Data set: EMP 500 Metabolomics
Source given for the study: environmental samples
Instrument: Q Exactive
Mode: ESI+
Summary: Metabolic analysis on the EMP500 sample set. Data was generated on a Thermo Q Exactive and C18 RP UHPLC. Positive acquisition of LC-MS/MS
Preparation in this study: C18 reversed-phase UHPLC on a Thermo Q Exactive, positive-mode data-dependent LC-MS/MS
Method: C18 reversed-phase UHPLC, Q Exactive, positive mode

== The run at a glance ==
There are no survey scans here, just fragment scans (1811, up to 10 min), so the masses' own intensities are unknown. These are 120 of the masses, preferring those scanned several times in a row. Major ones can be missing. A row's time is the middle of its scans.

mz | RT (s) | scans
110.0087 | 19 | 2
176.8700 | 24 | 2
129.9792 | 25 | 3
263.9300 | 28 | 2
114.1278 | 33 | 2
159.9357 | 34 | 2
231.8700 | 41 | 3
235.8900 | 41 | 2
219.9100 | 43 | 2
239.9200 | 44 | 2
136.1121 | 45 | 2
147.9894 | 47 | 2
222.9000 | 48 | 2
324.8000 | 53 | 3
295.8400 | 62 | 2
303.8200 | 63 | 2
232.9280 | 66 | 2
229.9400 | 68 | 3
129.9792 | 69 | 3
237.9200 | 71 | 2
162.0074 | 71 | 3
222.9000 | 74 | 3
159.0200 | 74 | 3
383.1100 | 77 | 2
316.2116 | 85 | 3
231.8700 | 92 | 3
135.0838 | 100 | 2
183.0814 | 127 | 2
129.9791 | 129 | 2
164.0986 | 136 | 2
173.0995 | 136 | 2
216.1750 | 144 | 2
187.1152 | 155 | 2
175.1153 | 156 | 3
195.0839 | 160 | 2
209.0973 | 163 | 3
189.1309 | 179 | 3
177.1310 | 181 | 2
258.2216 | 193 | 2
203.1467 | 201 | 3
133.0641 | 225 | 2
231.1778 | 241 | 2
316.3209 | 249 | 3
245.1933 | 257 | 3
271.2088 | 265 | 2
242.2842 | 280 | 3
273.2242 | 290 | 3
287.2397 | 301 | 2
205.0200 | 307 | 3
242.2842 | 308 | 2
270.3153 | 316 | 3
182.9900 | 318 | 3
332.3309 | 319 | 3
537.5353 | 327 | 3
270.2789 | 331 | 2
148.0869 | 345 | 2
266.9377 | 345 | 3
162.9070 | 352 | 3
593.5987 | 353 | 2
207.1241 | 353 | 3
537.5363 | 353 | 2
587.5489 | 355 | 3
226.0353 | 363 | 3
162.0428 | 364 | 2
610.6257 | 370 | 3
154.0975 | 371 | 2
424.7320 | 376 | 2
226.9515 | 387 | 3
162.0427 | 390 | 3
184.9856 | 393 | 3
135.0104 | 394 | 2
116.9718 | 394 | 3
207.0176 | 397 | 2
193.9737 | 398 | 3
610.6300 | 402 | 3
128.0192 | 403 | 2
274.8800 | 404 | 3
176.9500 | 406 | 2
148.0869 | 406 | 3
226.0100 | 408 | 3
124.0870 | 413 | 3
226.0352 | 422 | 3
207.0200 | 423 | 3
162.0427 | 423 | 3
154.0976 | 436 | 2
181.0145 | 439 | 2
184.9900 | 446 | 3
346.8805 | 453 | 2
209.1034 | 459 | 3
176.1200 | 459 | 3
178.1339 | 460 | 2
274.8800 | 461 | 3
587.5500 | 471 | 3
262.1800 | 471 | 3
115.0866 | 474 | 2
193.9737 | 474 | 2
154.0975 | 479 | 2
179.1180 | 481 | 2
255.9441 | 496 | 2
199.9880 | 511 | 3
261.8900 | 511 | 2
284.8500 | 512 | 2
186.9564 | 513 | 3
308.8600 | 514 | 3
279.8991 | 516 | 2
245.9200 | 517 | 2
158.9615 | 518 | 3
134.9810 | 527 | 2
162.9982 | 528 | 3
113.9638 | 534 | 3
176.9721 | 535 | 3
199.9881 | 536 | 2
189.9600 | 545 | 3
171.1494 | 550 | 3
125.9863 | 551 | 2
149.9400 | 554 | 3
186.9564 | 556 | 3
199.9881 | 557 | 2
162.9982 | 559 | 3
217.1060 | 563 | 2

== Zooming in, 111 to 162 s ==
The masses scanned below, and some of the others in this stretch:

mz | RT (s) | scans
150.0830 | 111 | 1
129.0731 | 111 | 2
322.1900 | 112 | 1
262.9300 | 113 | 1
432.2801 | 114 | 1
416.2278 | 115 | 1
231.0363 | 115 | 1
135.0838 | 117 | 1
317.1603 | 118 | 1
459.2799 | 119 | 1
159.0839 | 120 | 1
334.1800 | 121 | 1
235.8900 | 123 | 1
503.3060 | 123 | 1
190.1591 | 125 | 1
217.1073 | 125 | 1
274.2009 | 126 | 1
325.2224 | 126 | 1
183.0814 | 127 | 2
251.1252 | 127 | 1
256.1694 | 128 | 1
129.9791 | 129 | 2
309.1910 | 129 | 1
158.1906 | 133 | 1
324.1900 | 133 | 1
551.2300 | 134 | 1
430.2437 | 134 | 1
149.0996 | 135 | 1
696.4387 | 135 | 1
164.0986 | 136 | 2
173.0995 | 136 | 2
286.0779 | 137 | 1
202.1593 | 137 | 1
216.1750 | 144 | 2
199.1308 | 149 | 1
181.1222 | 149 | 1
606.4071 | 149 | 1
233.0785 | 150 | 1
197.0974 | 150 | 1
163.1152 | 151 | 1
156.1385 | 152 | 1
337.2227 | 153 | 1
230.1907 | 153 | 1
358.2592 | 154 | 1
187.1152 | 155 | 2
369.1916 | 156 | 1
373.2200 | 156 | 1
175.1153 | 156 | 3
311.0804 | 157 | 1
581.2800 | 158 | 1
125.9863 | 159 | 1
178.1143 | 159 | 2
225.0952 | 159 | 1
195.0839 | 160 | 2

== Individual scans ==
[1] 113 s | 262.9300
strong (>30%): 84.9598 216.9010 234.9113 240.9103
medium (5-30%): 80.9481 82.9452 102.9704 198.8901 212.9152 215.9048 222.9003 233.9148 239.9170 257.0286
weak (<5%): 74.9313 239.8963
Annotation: Likely inorganic or metal-containing ion. Confidence 0.80.

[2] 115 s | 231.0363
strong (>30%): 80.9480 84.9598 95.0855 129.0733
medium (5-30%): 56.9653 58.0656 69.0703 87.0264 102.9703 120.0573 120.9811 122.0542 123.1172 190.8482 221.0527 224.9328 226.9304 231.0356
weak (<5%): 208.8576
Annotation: Unknown.

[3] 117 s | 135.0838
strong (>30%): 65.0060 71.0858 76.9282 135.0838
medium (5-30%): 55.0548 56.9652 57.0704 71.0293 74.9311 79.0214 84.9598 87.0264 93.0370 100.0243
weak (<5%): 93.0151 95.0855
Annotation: Likely formula C6H14OS ([M+H]+, ion C6H15OS+). Confidence 0.96.
Assigned peaks:
- 135.0838 = precursor
- 93.0370 = C3H9OS+ loss of C3H6
- 87.0264 = C4H7S+
- 79.0214 = C2H7OS+ loss of C4H8
- 71.0858 = C5H11+ loss of CH4OS
- 65.0060 = CH5OS+ loss of C5H10
- 57.0704 = C4H9+ loss of C2H6OS
- 55.0548 = C4H7+

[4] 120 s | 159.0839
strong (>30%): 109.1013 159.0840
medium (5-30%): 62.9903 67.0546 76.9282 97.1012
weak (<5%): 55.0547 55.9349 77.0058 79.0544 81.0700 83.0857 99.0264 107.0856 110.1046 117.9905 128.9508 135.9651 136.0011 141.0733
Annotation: Likely formula C8H14OS ([M+H]+, ion C8H15OS+). Confidence 0.74.
Assigned peaks:
- 159.0840 = precursor
- 141.0733 = C8H13S+ loss of H2O
- 109.1013 = C8H13+ loss of H2OS
- 107.0856 = C8H11+
- 99.0264 = C5H7S+ loss of C3H8O
- 97.1012 = C7H13+ loss of CH2OS
- 83.0857 = C6H11+ loss of C2H4OS
- 81.0700 = C6H9+ loss of C2H6OS
- 79.0544 = C6H7+
- 77.0058 = C2H5OS+ loss of C6H10
- 67.0546 = C5H7+ loss of C3H8OS
- 62.9903 = CH3OS+ loss of C7H12
- 55.0547 = C4H7+ loss of C4H8OS
Possible structures for C8H14OS [M+H]+ (probability):
- 1-oxido-4-propan-2-ylidenethian-1-ium, CC(C)=C1CC[S+]([O-])CC1 (0.05)
- O=S=CCC1CCCCC1 (in silico) (0.05)
- other (0.90)

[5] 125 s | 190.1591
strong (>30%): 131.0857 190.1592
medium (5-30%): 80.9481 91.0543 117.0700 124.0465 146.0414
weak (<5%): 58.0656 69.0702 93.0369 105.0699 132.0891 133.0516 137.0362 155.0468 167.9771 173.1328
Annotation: Composition C13H20N+; not identified further. Confidence 0.99.
Assigned peaks:
- 190.1592 = precursor
- 173.1328 = C13H17+ loss of NH3
- 131.0857 = C10H11+ loss of C3H9N
- 117.0700 = C9H9+ loss of C4H11N
- 105.0699 = C8H9+ loss of C5H11N
- 91.0543 = C7H7+ loss of C6H13N
- 69.0702 = C5H9+ loss of C8H11N
- 58.0656 = C3H8N+ loss of C10H12

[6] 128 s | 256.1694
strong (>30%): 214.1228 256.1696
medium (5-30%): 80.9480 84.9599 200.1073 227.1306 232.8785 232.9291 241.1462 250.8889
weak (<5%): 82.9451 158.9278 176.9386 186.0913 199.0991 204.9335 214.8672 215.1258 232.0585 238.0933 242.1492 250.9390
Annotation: Composition C17H22NO+; not identified further. A better scan would help confirm this. Confidence 0.95.
Assigned peaks:
- 256.1696 = precursor
- 241.1462 = C16H19NO+•
- 227.1306 = C15H17NO+•
- 214.1228 = C14H16NO+ loss of C3H6
- 200.1073 = C13H14NO+ loss of C4H8
- 186.0913 = C12H12NO+ loss of C5H10

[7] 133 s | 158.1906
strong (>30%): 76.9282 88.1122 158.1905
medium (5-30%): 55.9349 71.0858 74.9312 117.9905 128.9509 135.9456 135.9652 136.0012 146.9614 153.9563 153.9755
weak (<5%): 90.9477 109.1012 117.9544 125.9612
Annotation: Likely formula C10H23N ([M+H]+, ion C10H24N+). Some main peaks are unassigned, so the spectrum may be mixed.

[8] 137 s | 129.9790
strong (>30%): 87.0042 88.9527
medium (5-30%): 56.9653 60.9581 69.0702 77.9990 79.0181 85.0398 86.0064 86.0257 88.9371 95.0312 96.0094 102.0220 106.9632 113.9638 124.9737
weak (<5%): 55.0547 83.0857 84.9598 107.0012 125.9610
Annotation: Unknown.

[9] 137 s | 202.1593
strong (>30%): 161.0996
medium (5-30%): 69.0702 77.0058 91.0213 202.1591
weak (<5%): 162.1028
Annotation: Composition C14H20N+; not identified further. A better scan would help confirm this. Some main peaks are unassigned, so the spectrum may be mixed.

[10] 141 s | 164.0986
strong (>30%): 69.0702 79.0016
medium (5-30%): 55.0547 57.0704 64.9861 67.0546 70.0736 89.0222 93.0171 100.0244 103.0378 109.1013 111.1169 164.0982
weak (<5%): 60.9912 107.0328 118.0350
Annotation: No confident match or formula.

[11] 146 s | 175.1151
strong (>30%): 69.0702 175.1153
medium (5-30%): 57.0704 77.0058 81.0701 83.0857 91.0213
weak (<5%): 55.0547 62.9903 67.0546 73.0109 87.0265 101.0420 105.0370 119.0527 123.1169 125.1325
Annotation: Likely formula C9H18OS ([M+H]+, ion C9H19OS+). Confidence 0.78.
Assigned peaks:
- 175.1153 = precursor
- 125.1325 = C9H17+ loss of H2OS
- 123.1169 = C9H15+
- 119.0527 = C5H11OS+ loss of C4H8
- 105.0370 = C4H9OS+ loss of C5H10
- 101.0420 = C5H9S+ loss of C4H10O
- 91.0213 = C3H7OS+ loss of C6H12
- 87.0265 = C4H7S+ loss of C5H12O
- 83.0857 = C6H11+ loss of C3H8OS
- 81.0701 = C6H9+
- 77.0058 = C2H5OS+ loss of C7H14
- 73.0109 = C3H5S+ loss of C6H14O
- 69.0702 = C5H9+ loss of C4H10OS
- 67.0546 = C5H7+
- 62.9903 = CH3OS+ loss of C8H16
- 57.0704 = C4H9+ loss of C5H10OS
- 55.0547 = C4H7+ loss of C5H12OS

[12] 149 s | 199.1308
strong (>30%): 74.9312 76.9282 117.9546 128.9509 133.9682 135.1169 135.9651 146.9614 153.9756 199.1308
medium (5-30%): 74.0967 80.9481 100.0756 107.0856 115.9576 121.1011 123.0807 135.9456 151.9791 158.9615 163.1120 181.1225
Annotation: By mass alone: 121.1011 C9H13+, 74.0967 C4H12N+.

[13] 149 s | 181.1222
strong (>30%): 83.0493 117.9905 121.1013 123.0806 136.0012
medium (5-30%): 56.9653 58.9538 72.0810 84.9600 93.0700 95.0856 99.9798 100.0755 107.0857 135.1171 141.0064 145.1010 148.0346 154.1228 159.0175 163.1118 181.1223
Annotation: Likely formula C11H16O2 ([M+H]+, ion C11H17O2+).

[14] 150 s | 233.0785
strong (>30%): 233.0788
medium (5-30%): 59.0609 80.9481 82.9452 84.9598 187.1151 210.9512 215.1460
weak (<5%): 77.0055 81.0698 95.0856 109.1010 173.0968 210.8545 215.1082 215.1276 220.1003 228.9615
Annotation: Ion formula probably C11H14NaO4+. A better scan would help confirm this.

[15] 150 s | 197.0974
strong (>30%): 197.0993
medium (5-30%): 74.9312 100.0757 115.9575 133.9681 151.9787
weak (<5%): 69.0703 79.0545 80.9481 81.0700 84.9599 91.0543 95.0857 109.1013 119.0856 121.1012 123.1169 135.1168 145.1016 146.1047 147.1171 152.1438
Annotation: By mass alone: 147.1171 C11H15+, 135.1168 C10H15+, 121.1012 C9H13+, 119.0856 C9H11+.

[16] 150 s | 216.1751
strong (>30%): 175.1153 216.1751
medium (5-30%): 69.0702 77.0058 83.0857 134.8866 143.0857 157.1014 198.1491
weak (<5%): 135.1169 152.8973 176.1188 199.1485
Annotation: Ion formula probably C15H22N+. Some main peaks are unassigned, so the spectrum may be mixed.

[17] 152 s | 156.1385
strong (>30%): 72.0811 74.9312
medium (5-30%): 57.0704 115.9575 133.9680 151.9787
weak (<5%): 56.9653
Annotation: Composition C9H18NO+; not identified further. Some main peaks are unassigned, so the spectrum may be mixed.

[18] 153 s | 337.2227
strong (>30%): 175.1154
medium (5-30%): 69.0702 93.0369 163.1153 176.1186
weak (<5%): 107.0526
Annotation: Ion formula probably C16H33O7+. Another ion of the same compound would help confirm this. Some main peaks are unassigned, so the spectrum may be mixed.

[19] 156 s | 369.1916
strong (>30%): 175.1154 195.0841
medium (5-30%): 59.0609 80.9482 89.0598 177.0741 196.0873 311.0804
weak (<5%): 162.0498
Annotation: By mass alone: 89.0598 C4H9O2+, 59.0609 C2H7N2+.

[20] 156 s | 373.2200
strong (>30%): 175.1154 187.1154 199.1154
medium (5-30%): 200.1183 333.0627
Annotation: Composition C17H34NaO7+; not identified further. Another ion of the same compound would help confirm this. Some main peaks are unassigned, so the spectrum may be mixed.

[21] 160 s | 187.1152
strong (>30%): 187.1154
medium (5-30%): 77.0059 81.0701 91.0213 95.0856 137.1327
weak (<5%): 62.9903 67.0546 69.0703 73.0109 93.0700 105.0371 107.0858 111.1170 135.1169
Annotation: Composition C10H19OS+; not identified further. Confidence 0.99.
Assigned peaks:
- 187.1154 = precursor
- 137.1327 = C10H17+ loss of H2OS
- 135.1169 = C10H15+
- 111.1170 = C8H15+ loss of C2H4OS
- 107.0858 = C8H11+
- 105.0371 = C4H9OS+ loss of C6H10
- 95.0856 = C7H11+ loss of C3H8OS
- 93.0700 = C7H9+
- 91.0213 = C3H7OS+ loss of C7H12
- 81.0701 = C6H9+ loss of C4H10OS
- 77.0059 = C2H5OS+ loss of C8H14
- 73.0109 = C3H5S+ loss of C7H14O
- 69.0703 = C5H9+ loss of C5H10OS
- 67.0546 = C5H7+ loss of C5H12OS
- 62.9903 = CH3OS+ loss of C9H16

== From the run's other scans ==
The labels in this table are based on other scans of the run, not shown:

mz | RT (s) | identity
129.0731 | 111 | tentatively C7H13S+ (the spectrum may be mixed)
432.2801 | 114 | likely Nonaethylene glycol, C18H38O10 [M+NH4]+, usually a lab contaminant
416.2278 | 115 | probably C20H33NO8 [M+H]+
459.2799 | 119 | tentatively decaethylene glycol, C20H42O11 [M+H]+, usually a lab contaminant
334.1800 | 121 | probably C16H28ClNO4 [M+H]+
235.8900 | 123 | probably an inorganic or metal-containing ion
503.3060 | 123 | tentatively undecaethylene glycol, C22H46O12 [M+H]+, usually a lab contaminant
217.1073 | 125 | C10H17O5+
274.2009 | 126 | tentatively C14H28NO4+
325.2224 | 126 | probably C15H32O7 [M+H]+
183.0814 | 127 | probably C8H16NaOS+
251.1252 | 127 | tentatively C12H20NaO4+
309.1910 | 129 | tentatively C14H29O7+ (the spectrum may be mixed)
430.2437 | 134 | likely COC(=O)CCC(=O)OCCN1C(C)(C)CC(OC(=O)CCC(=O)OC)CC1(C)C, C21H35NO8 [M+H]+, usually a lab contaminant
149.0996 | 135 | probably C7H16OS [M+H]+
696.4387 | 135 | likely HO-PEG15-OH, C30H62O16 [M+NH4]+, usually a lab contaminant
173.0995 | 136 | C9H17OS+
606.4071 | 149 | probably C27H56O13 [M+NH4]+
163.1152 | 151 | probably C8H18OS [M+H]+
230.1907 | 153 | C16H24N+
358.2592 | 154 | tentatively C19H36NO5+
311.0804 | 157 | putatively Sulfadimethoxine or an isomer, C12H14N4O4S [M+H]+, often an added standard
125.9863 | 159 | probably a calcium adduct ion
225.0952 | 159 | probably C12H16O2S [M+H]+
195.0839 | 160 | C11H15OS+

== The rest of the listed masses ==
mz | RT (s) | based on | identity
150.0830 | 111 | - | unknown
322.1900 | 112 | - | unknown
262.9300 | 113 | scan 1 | probably an inorganic or metal-containing ion
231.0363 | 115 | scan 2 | unknown
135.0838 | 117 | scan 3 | probably C6H14OS [M+H]+
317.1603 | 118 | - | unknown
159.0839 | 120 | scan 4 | probably C8H14OS [M+H]+
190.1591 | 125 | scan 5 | C13H20N+
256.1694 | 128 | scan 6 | probably C17H22NO+
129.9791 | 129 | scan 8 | unknown
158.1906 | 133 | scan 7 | probably C10H23N [M+H]+ (the spectrum may be mixed)
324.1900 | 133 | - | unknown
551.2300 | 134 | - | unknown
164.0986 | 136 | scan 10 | unknown
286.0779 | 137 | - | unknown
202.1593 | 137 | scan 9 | probably C14H20N+ (the spectrum may be mixed)
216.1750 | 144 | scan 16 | tentatively C15H22N+ (the spectrum may be mixed)
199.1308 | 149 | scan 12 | unknown
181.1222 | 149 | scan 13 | probably C11H16O2 [M+H]+
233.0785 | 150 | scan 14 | tentatively C11H14NaO4+
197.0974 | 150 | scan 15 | unknown
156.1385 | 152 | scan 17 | probably C9H18NO+ (the spectrum may be mixed)
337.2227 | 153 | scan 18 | tentatively C16H33O7+ (the spectrum may be mixed)
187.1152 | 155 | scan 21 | C10H19OS+
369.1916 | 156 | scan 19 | unknown
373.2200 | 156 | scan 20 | probably C17H34NaO7+ (the spectrum may be mixed)
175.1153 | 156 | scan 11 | probably C9H18OS [M+H]+
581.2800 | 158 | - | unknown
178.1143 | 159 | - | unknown